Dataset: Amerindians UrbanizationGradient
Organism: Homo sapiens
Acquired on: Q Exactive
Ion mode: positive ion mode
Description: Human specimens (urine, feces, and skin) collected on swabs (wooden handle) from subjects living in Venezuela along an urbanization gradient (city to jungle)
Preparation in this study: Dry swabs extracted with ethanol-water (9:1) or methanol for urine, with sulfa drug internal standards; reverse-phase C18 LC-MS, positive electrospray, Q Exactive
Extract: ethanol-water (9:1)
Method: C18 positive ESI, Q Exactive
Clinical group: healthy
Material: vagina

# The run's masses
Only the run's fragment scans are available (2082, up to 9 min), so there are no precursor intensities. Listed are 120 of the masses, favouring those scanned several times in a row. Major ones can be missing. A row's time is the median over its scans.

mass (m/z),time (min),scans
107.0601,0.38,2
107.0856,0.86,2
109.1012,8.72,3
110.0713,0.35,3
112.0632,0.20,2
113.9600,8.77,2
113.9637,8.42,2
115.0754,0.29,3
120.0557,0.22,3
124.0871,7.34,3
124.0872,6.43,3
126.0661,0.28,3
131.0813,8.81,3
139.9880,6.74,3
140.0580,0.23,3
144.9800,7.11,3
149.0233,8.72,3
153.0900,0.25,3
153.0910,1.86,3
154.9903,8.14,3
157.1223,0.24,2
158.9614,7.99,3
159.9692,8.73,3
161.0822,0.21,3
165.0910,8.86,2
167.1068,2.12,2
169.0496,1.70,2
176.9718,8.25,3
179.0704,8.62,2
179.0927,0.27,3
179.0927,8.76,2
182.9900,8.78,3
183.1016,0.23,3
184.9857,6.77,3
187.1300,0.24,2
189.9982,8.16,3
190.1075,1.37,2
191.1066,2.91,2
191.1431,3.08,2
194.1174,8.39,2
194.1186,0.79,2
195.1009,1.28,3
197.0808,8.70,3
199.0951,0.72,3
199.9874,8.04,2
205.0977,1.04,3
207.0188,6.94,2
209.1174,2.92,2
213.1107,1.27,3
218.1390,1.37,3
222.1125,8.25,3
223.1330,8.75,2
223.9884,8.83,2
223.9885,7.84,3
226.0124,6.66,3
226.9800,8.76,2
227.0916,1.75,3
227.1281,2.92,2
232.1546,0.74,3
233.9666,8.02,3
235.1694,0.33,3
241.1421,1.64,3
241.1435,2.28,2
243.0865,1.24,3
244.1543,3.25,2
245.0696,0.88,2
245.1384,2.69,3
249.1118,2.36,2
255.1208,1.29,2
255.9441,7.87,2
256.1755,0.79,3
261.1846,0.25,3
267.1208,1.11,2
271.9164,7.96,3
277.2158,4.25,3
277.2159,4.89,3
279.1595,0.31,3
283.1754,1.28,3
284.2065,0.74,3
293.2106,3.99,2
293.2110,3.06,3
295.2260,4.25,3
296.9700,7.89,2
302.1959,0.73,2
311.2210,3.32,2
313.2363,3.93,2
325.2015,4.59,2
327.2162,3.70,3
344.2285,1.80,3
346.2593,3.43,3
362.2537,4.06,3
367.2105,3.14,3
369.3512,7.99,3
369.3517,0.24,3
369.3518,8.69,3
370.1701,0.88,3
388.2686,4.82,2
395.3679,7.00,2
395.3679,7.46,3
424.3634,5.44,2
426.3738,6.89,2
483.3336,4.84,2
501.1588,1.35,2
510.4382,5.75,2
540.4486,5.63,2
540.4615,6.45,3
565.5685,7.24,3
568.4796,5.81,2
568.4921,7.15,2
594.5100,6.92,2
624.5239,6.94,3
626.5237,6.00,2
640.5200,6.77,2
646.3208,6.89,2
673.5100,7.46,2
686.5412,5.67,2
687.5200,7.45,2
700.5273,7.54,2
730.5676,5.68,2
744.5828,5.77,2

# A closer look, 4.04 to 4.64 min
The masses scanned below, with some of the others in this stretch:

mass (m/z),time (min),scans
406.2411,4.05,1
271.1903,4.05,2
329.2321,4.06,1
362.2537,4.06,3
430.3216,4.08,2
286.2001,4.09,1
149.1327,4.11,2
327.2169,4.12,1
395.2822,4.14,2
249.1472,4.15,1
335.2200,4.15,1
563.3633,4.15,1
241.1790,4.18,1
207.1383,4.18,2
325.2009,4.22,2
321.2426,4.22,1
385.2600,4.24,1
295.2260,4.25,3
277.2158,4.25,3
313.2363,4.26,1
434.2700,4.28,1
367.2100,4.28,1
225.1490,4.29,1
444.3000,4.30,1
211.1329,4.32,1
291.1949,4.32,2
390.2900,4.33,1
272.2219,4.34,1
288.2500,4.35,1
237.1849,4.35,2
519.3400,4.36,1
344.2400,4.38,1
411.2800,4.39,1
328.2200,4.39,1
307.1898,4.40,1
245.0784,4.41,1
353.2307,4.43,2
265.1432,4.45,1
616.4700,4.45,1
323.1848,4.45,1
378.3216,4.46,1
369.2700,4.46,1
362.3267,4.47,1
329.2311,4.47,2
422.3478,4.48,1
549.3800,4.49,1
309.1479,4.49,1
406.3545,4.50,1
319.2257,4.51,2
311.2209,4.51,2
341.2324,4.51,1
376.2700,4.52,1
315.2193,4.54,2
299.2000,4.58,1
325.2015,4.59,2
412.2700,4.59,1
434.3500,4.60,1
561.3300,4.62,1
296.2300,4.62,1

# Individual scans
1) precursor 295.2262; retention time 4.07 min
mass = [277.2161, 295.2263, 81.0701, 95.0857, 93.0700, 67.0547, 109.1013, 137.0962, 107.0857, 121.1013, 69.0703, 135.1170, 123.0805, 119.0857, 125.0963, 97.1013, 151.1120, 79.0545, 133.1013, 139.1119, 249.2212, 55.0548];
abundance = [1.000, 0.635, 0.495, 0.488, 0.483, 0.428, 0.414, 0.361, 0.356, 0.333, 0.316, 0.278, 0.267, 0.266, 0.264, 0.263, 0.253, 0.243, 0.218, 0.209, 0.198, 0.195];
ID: Composition C18H31O3+; not identified further.
Peak formulas, by exact mass:
  55.0548 = C4H7+
  67.0547 = C5H7+
  69.0703 = C5H9+
  79.0545 = C6H7+
  81.0701 = C6H9+
  93.0700 = C7H9+
  95.0857 = C7H11+
  97.1013 = C7H13+
  107.0857 = C8H11+
  109.1013 = C8H13+
  119.0857 = C9H11+
  123.0805 = C8H11O+
  125.0963 = C8H13O+
  133.1013 = C10H13+
  135.1170 = C10H15+
  137.0962 = C9H13O+
  139.1119 = C9H15O+
  151.1120 = C10H15O+
  249.2212 = C17H29O+
  277.2161 = C18H29O2+
  295.2263 = C18H31O3+ (precursor)

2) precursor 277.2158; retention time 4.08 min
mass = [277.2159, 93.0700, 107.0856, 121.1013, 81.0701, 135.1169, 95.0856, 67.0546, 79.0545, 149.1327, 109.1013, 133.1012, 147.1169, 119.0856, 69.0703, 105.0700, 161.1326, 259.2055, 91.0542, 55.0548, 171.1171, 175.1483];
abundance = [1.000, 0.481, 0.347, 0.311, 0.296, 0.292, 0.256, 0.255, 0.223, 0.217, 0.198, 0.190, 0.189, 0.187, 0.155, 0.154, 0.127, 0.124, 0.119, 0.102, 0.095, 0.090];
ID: Composition C18H29O2+; not identified further.
Peak formulas, by exact mass:
  55.0548 = C4H7+
  67.0546 = C5H7+
  69.0703 = C5H9+
  79.0545 = C6H7+
  81.0701 = C6H9+
  91.0542 = C7H7+
  93.0700 = C7H9+
  95.0856 = C7H11+
  105.0700 = C8H9+
  107.0856 = C8H11+
  109.1013 = C8H13+
  119.0856 = C9H11+
  133.1012 = C10H13+
  135.1169 = C10H15+
  147.1169 = C11H15+
  149.1327 = C11H17+
  161.1326 = C12H17+
  175.1483 = C13H19+
  259.2055 = C18H27O+
  277.2159 = C18H29O2+ (precursor)

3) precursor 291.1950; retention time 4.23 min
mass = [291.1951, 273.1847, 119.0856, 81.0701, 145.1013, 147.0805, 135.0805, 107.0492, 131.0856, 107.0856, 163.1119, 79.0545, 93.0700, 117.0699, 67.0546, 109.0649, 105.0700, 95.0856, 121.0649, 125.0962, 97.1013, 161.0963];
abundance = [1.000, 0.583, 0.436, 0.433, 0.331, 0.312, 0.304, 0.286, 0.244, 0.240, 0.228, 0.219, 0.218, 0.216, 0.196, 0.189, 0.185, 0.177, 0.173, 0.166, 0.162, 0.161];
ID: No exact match. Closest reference: FA 18:2;O3 ([M+H-2H2O]+ 293.2111), shifted by -2.0157 (-H2). That gives C18H27O3+. The formula is firmer than the structure.
Peak formulas, by exact mass:
  67.0546 = C5H7+
  79.0545 = C6H7+
  81.0701 = C6H9+
  93.0700 = C7H9+
  95.0856 = C7H11+
  97.1013 = C7H13+
  105.0700 = C8H9+
  107.0492 = C7H7O+
  107.0856 = C8H11+
  109.0649 = C7H9O+
  117.0699 = C9H9+
  119.0856 = C9H11+
  121.0649 = C8H9O+
  125.0962 = C8H13O+
  131.0856 = C10H11+
  135.0805 = C9H11O+
  145.1013 = C11H13+
  147.0805 = C10H11O+
  161.0963 = C11H13O+
  163.1119 = C11H15O+
  273.1847 = C18H25O2+
  291.1951 = C18H27O3+ (precursor)

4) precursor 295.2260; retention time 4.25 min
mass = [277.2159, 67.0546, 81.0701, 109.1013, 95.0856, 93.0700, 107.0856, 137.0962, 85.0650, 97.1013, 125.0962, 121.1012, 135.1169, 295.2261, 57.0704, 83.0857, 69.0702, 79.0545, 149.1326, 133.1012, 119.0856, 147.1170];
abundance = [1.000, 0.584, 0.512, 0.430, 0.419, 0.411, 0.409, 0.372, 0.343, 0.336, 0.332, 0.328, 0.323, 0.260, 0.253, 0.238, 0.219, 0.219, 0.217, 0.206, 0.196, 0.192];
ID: Composition C18H31O3+; not identified further.
Peak formulas, by exact mass:
  57.0704 = C4H9+
  67.0546 = C5H7+
  69.0702 = C5H9+
  79.0545 = C6H7+
  81.0701 = C6H9+
  83.0857 = C6H11+
  85.0650 = C5H9O+
  93.0700 = C7H9+
  95.0856 = C7H11+
  97.1013 = C7H13+
  107.0856 = C8H11+
  109.1013 = C8H13+
  119.0856 = C9H11+
  125.0962 = C8H13O+
  133.1012 = C10H13+
  135.1169 = C10H15+
  137.0962 = C9H13O+
  147.1170 = C11H15+
  149.1326 = C11H17+
  277.2159 = C18H29O2+
  295.2261 = C18H31O3+ (precursor)

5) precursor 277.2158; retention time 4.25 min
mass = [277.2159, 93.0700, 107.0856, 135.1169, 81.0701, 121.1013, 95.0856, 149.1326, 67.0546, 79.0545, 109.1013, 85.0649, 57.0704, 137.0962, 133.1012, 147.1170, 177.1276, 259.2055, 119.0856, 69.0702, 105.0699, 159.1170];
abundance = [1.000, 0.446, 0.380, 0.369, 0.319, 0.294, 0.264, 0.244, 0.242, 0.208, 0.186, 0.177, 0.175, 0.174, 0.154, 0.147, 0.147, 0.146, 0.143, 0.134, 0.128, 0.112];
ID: Composition C18H29O2+; not identified further.
Peak formulas, by exact mass:
  57.0704 = C4H9+
  67.0546 = C5H7+
  69.0702 = C5H9+
  79.0545 = C6H7+
  81.0701 = C6H9+
  85.0649 = C5H9O+
  93.0700 = C7H9+
  95.0856 = C7H11+
  105.0699 = C8H9+
  107.0856 = C8H11+
  109.1013 = C8H13+
  119.0856 = C9H11+
  133.1012 = C10H13+
  135.1169 = C10H15+
  137.0962 = C9H13O+
  147.1170 = C11H15+
  149.1326 = C11H17+
  159.1170 = C12H15+
  177.1276 = C12H17O+
  259.2055 = C18H27O+
  277.2159 = C18H29O2+ (precursor)

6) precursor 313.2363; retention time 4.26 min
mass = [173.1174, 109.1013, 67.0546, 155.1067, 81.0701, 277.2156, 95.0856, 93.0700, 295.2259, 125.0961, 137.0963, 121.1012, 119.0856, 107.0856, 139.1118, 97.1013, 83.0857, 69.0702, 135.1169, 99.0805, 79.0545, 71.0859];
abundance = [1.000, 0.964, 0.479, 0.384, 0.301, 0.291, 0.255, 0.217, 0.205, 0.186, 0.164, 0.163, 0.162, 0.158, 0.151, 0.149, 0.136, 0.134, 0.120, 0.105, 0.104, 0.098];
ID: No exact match. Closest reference: FA 18:2;O ([M+H]+ 297.2424), shifted by +15.9949 (+O). So [M+H]+ of C18H32O4. The formula is firmer than the structure.
Peak formulas, by exact mass:
  67.0546 = C5H7+
  69.0702 = C5H9+
  71.0859 = C5H11+
  79.0545 = C6H7+
  81.0701 = C6H9+
  83.0857 = C6H11+
  93.0700 = C7H9+
  95.0856 = C7H11+
  97.1013 = C7H13+
  99.0805 = C6H11O+
  107.0856 = C8H11+
  109.1013 = C8H13+
  119.0856 = C9H11+
  125.0961 = C8H13O+
  135.1169 = C10H15+
  137.0963 = C9H13O+
  139.1118 = C9H15O+
  155.1067 = C9H15O2+
  277.2156 = C18H29O2+
  295.2259 = C18H31O3+

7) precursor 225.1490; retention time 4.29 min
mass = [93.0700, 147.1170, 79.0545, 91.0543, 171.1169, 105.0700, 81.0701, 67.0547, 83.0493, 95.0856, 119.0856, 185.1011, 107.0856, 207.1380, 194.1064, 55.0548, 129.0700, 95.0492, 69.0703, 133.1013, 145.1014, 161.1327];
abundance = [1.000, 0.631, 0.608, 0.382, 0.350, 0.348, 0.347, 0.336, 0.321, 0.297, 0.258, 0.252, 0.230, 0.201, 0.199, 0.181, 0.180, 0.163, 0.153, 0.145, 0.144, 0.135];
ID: Composition C13H21O3+; not identified further.
Peak formulas, by exact mass:
  55.0548 = C4H7+
  67.0547 = C5H7+
  69.0703 = C5H9+
  79.0545 = C6H7+
  81.0701 = C6H9+
  83.0493 = C5H7O+
  91.0543 = C7H7+
  93.0700 = C7H9+
  95.0492 = C6H7O+
  95.0856 = C7H11+
  105.0700 = C8H9+
  107.0856 = C8H11+
  119.0856 = C9H11+
  129.0700 = C10H9+
  133.1013 = C10H13+
  145.1014 = C11H13+
  147.1170 = C11H15+
  161.1327 = C12H17+
  171.1169 = C13H15+
  207.1380 = C13H19O2+

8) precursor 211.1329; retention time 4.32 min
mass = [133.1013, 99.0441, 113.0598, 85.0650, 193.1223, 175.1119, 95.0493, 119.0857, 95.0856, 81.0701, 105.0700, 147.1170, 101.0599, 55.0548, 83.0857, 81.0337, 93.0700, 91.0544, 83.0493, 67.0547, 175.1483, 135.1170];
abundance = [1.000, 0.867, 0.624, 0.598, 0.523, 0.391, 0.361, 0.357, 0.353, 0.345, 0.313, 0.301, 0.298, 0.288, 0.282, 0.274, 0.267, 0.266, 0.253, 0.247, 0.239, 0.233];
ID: Composition C12H19O3+; not identified further.
Peak formulas, by exact mass:
  55.0548 = C4H7+
  67.0547 = C5H7+
  81.0337 = C5H5O+
  81.0701 = C6H9+
  83.0493 = C5H7O+
  83.0857 = C6H11+
  85.0650 = C5H9O+
  91.0544 = C7H7+
  93.0700 = C7H9+
  95.0493 = C6H7O+
  95.0856 = C7H11+
  99.0441 = C5H7O2+
  101.0599 = C5H9O2+
  105.0700 = C8H9+
  113.0598 = C6H9O2+
  119.0857 = C9H11+
  133.1013 = C10H13+
  135.1170 = C10H15+
  147.1170 = C11H15+
  175.1119 = C12H15O+
  193.1223 = C12H17O2+

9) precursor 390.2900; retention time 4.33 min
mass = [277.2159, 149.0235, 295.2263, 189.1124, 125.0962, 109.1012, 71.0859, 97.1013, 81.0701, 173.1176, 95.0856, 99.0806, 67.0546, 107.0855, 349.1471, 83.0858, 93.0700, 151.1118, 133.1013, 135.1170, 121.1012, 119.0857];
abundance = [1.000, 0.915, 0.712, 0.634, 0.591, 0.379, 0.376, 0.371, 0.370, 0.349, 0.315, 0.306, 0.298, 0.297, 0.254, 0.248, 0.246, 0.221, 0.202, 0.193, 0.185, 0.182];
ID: Low-mass fragments fit 173.1176 C9H17O3+, 135.1170 C10H15+, 133.1013 C10H13+, 119.0857 C9H11+, 109.1012 C8H13+, 107.0855 C8H11+, 99.0806 C6H11O+, 97.1013 C7H13+, 95.0856 C7H11+, 93.0700 C7H9+, 83.0858 C6H11+, 81.0701 C6H9+, 71.0859 C5H11+, 67.0546 C5H7+. No formula scored well. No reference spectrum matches.

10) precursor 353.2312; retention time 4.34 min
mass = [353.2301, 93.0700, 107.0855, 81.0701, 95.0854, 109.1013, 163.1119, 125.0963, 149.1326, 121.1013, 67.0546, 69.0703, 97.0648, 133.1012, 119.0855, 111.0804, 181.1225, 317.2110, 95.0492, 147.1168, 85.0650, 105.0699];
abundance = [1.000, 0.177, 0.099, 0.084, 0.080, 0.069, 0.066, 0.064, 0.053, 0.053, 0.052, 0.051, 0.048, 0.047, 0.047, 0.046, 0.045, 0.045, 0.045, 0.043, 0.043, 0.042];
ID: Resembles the [M+H]+ spectrum of FA 18:3;O (m/z 295.2268); the precursor differs by +C2H2O2. Formula C20H32O5, [M+H]+. The link is tentative.
Peak formulas, by exact mass:
  67.0546 = C5H7+
  69.0703 = C5H9+
  81.0701 = C6H9+
  93.0700 = C7H9+
  95.0492 = C6H7O+
  95.0854 = C7H11+
  97.0648 = C6H9O+
  105.0699 = C8H9+
  107.0855 = C8H11+
  109.1013 = C8H13+
  119.0855 = C9H11+
  125.0963 = C8H13O+
  133.1012 = C10H13+
  147.1168 = C11H15+
  149.1326 = C11H17+
  163.1119 = C11H15O+
  181.1225 = C11H17O2+
  353.2301 = C20H33O5+ (precursor)

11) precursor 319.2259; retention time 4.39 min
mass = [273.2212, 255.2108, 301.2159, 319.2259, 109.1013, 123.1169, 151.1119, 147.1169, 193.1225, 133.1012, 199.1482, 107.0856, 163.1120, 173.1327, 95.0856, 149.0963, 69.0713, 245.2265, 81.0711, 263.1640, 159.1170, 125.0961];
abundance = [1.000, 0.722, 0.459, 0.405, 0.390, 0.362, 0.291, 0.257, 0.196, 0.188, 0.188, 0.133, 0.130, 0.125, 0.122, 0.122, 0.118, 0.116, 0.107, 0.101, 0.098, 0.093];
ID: Composition C20H31O3+; not identified further.
Peak formulas, by exact mass:
  95.0856 = C7H11+
  107.0856 = C8H11+
  109.1013 = C8H13+
  123.1169 = C9H15+
  125.0961 = C8H13O+
  133.1012 = C10H13+
  147.1169 = C11H15+
  149.0963 = C10H13O+
  151.1119 = C10H15O+
  159.1170 = C12H15+
  163.1120 = C11H15O+
  173.1327 = C13H17+
  193.1225 = C12H17O2+
  199.1482 = C15H19+
  245.2265 = C18H29+
  255.2108 = C19H27+
  263.1640 = C16H23O3+
  273.2212 = C19H29O+
  301.2159 = C20H29O2+
  319.2259 = C20H31O3+ (precursor)

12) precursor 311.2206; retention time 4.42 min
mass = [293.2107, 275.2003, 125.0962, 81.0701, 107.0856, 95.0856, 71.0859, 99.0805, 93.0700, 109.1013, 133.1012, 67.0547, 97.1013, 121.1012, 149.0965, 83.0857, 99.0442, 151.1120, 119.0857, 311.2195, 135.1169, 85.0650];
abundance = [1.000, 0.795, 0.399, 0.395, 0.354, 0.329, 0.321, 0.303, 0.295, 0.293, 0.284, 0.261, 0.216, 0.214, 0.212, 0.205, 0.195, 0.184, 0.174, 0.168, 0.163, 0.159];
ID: Composition C18H31O4+; not identified further.
Peak formulas, by exact mass:
  67.0547 = C5H7+
  71.0859 = C5H11+
  81.0701 = C6H9+
  83.0857 = C6H11+
  85.0650 = C5H9O+
  93.0700 = C7H9+
  95.0856 = C7H11+
  97.1013 = C7H13+
  99.0442 = C5H7O2+
  99.0805 = C6H11O+
  107.0856 = C8H11+
  109.1013 = C8H13+
  119.0857 = C9H11+
  125.0962 = C8H13O+
  133.1012 = C10H13+
  135.1169 = C10H15+
  149.0965 = C10H13O+
  151.1120 = C10H15O+
  275.2003 = C18H27O2+
  293.2107 = C18H29O3+
  311.2195 = C18H31O4+ (precursor)

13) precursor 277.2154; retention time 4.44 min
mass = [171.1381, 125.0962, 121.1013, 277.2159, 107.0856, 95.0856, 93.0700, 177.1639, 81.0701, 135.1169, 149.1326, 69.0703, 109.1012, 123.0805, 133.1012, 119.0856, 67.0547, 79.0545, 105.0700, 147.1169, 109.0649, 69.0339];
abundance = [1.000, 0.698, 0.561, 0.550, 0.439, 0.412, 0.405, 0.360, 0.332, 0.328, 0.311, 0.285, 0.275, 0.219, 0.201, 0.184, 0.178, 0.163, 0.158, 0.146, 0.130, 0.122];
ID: Elutes with scan 6, and the two masses fit one molecule, C18H32O4, as [M+H]+ there and [M+H-2H2O]+ here. That would make the ion C18H29O2+.
Peak formulas, by exact mass:
  67.0547 = C5H7+
  69.0339 = C4H5O+
  69.0703 = C5H9+
  79.0545 = C6H7+
  81.0701 = C6H9+
  93.0700 = C7H9+
  95.0856 = C7H11+
  105.0700 = C8H9+
  107.0856 = C8H11+
  109.0649 = C7H9O+
  109.1012 = C8H13+
  119.0856 = C9H11+
  123.0805 = C8H11O+
  125.0962 = C8H13O+
  133.1012 = C10H13+
  135.1169 = C10H15+
  147.1169 = C11H15+
  149.1326 = C11H17+
  171.1381 = C10H19O2+
  177.1639 = C13H21+
  277.2159 = C18H29O2+ (precursor)

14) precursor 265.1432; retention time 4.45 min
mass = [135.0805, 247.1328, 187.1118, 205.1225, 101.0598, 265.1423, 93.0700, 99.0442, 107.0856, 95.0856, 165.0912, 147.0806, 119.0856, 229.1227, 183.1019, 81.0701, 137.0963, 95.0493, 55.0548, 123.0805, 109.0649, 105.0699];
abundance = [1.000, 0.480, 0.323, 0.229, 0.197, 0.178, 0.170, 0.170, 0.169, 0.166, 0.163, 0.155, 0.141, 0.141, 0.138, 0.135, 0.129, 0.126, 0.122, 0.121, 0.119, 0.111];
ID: Composition C15H21O4+; not identified further.
Peak formulas, by exact mass:
  55.0548 = C4H7+
  81.0701 = C6H9+
  93.0700 = C7H9+
  95.0493 = C6H7O+
  95.0856 = C7H11+
  99.0442 = C5H7O2+
  101.0598 = C5H9O2+
  105.0699 = C8H9+
  107.0856 = C8H11+
  109.0649 = C7H9O+
  119.0856 = C9H11+
  123.0805 = C8H11O+
  135.0805 = C9H11O+
  137.0963 = C9H13O+
  147.0806 = C10H11O+
  165.0912 = C10H13O2+
  183.1019 = C10H15O3+
  187.1118 = C13H15O+
  205.1225 = C13H17O2+
  229.1227 = C15H17O2+
  247.1328 = C15H19O3+
  265.1423 = C15H21O4+ (precursor)

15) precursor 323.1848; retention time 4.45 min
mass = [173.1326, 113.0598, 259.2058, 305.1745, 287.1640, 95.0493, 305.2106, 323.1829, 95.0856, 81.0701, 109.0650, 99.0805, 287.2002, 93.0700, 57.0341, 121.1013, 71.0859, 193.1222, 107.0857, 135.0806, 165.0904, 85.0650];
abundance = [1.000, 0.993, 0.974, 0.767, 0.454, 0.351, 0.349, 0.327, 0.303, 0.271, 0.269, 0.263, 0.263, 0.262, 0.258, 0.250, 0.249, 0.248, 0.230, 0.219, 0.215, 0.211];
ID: Tentative composition C18H27O5+. This ion alone may not settle the call.
Peak formulas, by exact mass:
  57.0341 = C3H5O+
  71.0859 = C5H11+
  81.0701 = C6H9+
  85.0650 = C5H9O+
  93.0700 = C7H9+
  95.0493 = C6H7O+
  95.0856 = C7H11+
  99.0805 = C6H11O+
  107.0857 = C8H11+
  109.0650 = C7H9O+
  113.0598 = C6H9O2+
  135.0806 = C9H11O+
  165.0904 = C10H13O2+
  173.1326 = C13H17+
  193.1222 = C12H17O2+
  287.1640 = C18H23O3+
  305.1745 = C18H25O4+
  323.1829 = C18H27O5+ (precursor)

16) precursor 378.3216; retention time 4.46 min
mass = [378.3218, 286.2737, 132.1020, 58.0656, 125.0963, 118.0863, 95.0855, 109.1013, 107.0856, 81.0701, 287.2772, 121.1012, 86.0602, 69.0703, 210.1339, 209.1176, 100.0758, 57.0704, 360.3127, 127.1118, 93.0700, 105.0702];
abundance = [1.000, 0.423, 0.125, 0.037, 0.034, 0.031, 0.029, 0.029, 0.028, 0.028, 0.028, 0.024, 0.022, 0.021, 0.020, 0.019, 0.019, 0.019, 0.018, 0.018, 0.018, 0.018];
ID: Composition C20H44NO5+; not identified further.
Peak formulas, by exact mass:
  57.0704 = C4H9+
  58.0656 = C3H8N+
  69.0703 = C5H9+
  81.0701 = C6H9+
  86.0602 = C4H8NO+
  93.0700 = C7H9+
  95.0855 = C7H11+
  100.0758 = C5H10NO+
  105.0702 = C8H9+
  107.0856 = C8H11+
  109.1013 = C8H13+
  118.0863 = C5H12NO2+
  125.0963 = C8H13O+
  127.1118 = C8H15O+
  132.1020 = C6H14NO2+
  210.1339 = C8H20NO5+
  286.2737 = C17H36NO2+
  360.3127 = C20H42NO4+
  378.3218 = C20H44NO5+ (precursor)

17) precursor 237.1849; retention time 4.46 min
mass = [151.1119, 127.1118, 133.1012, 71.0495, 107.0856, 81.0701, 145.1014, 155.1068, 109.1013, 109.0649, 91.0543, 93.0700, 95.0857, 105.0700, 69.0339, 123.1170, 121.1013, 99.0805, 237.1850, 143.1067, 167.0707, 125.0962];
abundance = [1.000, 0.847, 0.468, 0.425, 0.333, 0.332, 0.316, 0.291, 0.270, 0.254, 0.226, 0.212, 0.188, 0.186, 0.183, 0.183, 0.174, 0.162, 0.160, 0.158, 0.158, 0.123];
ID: Composition C15H25O2+; not identified further.
Peak formulas, by exact mass:
  69.0339 = C4H5O+
  71.0495 = C4H7O+
  81.0701 = C6H9+
  91.0543 = C7H7+
  93.0700 = C7H9+
  95.0857 = C7H11+
  99.0805 = C6H11O+
  105.0700 = C8H9+
  107.0856 = C8H11+
  109.0649 = C7H9O+
  109.1013 = C8H13+
  123.1170 = C9H15+
  125.0962 = C8H13O+
  127.1118 = C8H15O+
  133.1012 = C10H13+
  143.1067 = C8H15O2+
  151.1119 = C10H15O+
  155.1068 = C9H15O2+
  237.1850 = C15H25O2+ (precursor)

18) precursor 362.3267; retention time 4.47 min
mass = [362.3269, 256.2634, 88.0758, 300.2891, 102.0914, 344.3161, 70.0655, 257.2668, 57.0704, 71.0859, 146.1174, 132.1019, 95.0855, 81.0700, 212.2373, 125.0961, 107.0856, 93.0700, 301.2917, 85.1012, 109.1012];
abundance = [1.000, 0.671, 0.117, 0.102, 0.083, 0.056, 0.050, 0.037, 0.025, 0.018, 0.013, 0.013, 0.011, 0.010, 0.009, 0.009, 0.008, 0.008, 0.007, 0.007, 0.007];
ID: Composition C20H44NO4+; not identified further.
Peak formulas, by exact mass:
  70.0655 = C4H8N+
  88.0758 = C4H10NO+
  102.0914 = C5H12NO+
  256.2634 = C16H34NO+
  300.2891 = C18H38NO2+
  344.3161 = C20H42NO3+
  362.3269 = C20H44NO4+ (precursor)

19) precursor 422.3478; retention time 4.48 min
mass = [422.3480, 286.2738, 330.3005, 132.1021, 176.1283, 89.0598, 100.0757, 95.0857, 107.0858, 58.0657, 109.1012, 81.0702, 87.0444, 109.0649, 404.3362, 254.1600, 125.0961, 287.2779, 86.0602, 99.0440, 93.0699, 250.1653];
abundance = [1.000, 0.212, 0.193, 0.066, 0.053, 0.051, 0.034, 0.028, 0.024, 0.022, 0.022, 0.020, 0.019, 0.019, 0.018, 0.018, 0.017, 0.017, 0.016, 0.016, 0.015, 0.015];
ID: Composition C22H48NO6+; not identified further.
Peak formulas, by exact mass:
  58.0657 = C3H8N+
  81.0702 = C6H9+
  86.0602 = C4H8NO+
  87.0444 = C4H7O2+
  93.0699 = C7H9+
  95.0857 = C7H11+
  99.0440 = C5H7O2+
  100.0757 = C5H10NO+
  107.0858 = C8H11+
  109.0649 = C7H9O+
  109.1012 = C8H13+
  125.0961 = C8H13O+
  132.1021 = C6H14NO2+
  176.1283 = C8H18NO3+
  250.1653 = C11H24NO5+
  254.1600 = C10H24NO6+
  286.2738 = C17H36NO2+
  330.3005 = C19H40NO3+
  404.3362 = C22H46NO5+
  422.3480 = C22H48NO6+ (precursor)

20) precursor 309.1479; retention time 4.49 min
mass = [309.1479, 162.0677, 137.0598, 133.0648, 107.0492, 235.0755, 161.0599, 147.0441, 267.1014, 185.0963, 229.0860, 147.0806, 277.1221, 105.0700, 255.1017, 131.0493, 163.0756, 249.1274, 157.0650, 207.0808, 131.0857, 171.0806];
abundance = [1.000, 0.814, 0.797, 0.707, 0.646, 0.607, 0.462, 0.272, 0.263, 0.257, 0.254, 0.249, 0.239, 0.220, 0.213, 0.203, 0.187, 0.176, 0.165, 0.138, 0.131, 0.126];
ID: Composition C20H21O3+; not identified further.
Peak formulas, by exact mass:
  105.0700 = C8H9+
  107.0492 = C7H7O+
  131.0493 = C9H7O+
  131.0857 = C10H11+
  133.0648 = C9H9O+
  137.0598 = C8H9O2+
  147.0441 = C9H7O2+
  147.0806 = C10H11O+
  157.0650 = C11H9O+
  161.0599 = C10H9O2+
  162.0677 = C10H10O2+•
  163.0756 = C10H11O2+
  171.0806 = C12H11O+
  185.0963 = C13H13O+
  207.0808 = C15H11O+
  229.0860 = C14H13O3+
  235.0755 = C16H11O2+
  249.1274 = C18H17O+
  255.1017 = C16H15O3+
  267.1014 = C17H15O3+
  277.1221 = C19H17O2+
  309.1479 = C20H21O3+ (precursor)

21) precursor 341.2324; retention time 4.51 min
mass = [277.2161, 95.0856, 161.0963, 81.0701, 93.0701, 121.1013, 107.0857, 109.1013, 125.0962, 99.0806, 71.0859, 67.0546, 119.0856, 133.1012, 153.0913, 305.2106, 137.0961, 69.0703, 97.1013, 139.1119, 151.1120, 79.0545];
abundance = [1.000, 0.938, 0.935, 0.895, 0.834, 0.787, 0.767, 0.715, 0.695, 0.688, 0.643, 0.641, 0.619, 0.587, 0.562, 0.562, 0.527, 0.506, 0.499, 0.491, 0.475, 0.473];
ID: Composition C19H33O5+; not identified further.
Peak formulas, by exact mass:
  67.0546 = C5H7+
  69.0703 = C5H9+
  71.0859 = C5H11+
  79.0545 = C6H7+
  81.0701 = C6H9+
  93.0701 = C7H9+
  95.0856 = C7H11+
  97.1013 = C7H13+
  99.0806 = C6H11O+
  107.0857 = C8H11+
  109.1013 = C8H13+
  119.0856 = C9H11+
  125.0962 = C8H13O+
  133.1012 = C10H13+
  137.0961 = C9H13O+
  139.1119 = C9H15O+
  151.1120 = C10H15O+
  153.0913 = C9H13O2+
  161.0963 = C11H13O+
  277.2161 = C18H29O2+
  305.2106 = C19H29O3+

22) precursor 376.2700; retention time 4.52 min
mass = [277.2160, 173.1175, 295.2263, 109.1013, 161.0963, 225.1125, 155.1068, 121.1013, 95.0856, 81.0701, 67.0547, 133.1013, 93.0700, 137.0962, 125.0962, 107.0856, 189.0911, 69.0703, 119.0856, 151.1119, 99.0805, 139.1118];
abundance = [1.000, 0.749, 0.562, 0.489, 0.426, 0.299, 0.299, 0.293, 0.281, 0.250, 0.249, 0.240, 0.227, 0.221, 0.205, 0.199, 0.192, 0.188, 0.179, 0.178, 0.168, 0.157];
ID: Candidate ion formulas, none certain: C19H38NO6+, score 0.72. Assuming C19H38NO6+: assigned product ions: 295.2263 C18H31O3+, 277.2160 C18H29O2+, 189.0911 C12H13O2+, 173.1175 C9H17O3+, 161.0963 C11H13O+, 155.1068 C9H15O2+, 151.1119 C10H15O+, 139.1118 C9H15O+, 137.0962 C9H13O+, 133.1013 C10H13+, 125.0962 C8H13O+, 119.0856 C9H11+, 109.1013 C8H13+, 107.0856 C8H11+, 99.0805 C6H11O+, 95.0856 C7H11+, 93.0700 C7H9+, 81.0701 C6H9+, 69.0703 C5H9+, 67.0547 C5H7+. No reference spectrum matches.

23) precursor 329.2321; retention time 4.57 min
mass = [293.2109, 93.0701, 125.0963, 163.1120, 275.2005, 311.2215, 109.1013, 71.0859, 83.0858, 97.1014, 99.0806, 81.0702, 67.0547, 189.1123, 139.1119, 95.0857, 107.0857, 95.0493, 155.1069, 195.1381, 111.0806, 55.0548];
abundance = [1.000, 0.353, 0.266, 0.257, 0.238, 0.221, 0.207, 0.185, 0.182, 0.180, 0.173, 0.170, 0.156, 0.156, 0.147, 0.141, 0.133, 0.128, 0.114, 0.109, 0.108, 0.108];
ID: Composition C18H33O5+; not identified further.
Peak formulas, by exact mass:
  55.0548 = C4H7+
  67.0547 = C5H7+
  71.0859 = C5H11+
  81.0702 = C6H9+
  83.0858 = C6H11+
  93.0701 = C7H9+
  95.0493 = C6H7O+
  95.0857 = C7H11+
  97.1014 = C7H13+
  99.0806 = C6H11O+
  107.0857 = C8H11+
  109.1013 = C8H13+
  111.0806 = C7H11O+
  125.0963 = C8H13O+
  139.1119 = C9H15O+
  155.1069 = C9H15O2+
  163.1120 = C11H15O+
  189.1123 = C9H17O4+
  195.1381 = C12H19O2+
  275.2005 = C18H27O2+
  293.2109 = C18H29O3+
  311.2215 = C18H31O4+

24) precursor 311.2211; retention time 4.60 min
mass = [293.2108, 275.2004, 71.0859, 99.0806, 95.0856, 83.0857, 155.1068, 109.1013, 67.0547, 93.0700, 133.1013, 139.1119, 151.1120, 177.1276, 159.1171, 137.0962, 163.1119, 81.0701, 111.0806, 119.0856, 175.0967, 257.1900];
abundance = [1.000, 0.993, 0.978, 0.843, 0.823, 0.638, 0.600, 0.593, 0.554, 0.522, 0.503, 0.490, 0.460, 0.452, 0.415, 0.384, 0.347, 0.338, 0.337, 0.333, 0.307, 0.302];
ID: Composition C18H31O4+; not identified further.
Peak formulas, by exact mass:
  67.0547 = C5H7+
  71.0859 = C5H11+
  81.0701 = C6H9+
  83.0857 = C6H11+
  93.0700 = C7H9+
  95.0856 = C7H11+
  99.0806 = C6H11O+
  109.1013 = C8H13+
  111.0806 = C7H11O+
  119.0856 = C9H11+
  133.1013 = C10H13+
  137.0962 = C9H13O+
  139.1119 = C9H15O+
  151.1120 = C10H15O+
  155.1068 = C9H15O2+
  159.1171 = C12H15+
  163.1119 = C11H15O+
  175.0967 = C8H15O4+
  177.1276 = C12H17O+
  257.1900 = C18H25O+
  275.2004 = C18H27O2+
  293.2108 = C18H29O3+

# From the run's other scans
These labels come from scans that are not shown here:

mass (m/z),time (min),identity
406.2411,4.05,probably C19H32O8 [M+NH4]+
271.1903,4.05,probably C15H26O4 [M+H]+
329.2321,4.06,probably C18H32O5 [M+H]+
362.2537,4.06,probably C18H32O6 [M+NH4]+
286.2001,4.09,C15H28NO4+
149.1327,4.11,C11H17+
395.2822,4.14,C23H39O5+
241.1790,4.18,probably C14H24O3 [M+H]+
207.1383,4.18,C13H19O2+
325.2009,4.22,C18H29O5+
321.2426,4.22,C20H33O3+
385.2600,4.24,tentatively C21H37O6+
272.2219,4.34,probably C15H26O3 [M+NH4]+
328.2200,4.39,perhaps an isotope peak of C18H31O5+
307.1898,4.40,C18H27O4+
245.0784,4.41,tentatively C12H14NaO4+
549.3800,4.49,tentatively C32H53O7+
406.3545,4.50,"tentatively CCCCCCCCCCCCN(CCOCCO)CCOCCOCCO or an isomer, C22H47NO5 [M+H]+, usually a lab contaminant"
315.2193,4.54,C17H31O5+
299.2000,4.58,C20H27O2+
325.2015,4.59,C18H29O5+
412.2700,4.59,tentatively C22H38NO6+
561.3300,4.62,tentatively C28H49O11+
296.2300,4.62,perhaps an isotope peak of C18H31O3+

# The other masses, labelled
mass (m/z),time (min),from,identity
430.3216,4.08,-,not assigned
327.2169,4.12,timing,probably [M+H-H2O]+ of the molecule that gives 362.2537 (C18H32O6)
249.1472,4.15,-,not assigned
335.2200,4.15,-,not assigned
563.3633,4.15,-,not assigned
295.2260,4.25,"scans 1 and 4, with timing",probably [M+H-H2O]+ of the molecule that gives 313.2363 (C18H32O4)
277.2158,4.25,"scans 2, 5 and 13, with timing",probably [M+H-2H2O]+ of the molecule that gives 313.2363 (C18H32O4)
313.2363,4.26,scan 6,probably C18H32O4 [M+H]+
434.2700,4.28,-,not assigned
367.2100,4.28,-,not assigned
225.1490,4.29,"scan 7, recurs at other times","C13H21O3+ (perhaps background, or a peak's tail)"
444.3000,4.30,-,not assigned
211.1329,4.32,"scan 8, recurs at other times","C12H19O3+ (perhaps background, or a peak's tail)"
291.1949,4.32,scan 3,C18H27O3+
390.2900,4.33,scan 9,not assigned
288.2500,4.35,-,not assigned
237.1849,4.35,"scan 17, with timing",probably [M+H-H2O]+ of the molecule that gives 272.2219 (C15H26O3)
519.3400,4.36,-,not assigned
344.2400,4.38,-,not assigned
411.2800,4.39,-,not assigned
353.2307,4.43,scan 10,probably C20H32O5 [M+H]+
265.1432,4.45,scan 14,C15H21O4+
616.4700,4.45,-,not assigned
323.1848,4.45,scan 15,tentatively C18H27O5+
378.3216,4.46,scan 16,C20H44NO5+
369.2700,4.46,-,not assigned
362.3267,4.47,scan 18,C20H44NO4+
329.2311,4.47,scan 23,C18H33O5+
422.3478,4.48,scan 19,C22H48NO6+
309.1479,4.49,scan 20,C20H21O3+
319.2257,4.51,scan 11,C20H31O3+
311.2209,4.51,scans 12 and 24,C18H31O4+
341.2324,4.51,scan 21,C19H33O5+
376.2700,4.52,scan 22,not assigned
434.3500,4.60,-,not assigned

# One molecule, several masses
- At 4.06 min, 2 masses probably come from one molecule, C18H32O6: 362.2537 [M+NH4]+ and 327.2169 [M+H-H2O]+.
- At 4.26 min, 3 masses probably come from one molecule, C18H32O4: 313.2363 [M+H]+, 295.2260 [M+H-H2O]+ and 277.2158 [M+H-2H2O]+.
- At 4.34 min, 2 masses probably come from one molecule, C15H26O3: 272.2219 [M+NH4]+ and 237.1849 [M+H-H2O]+.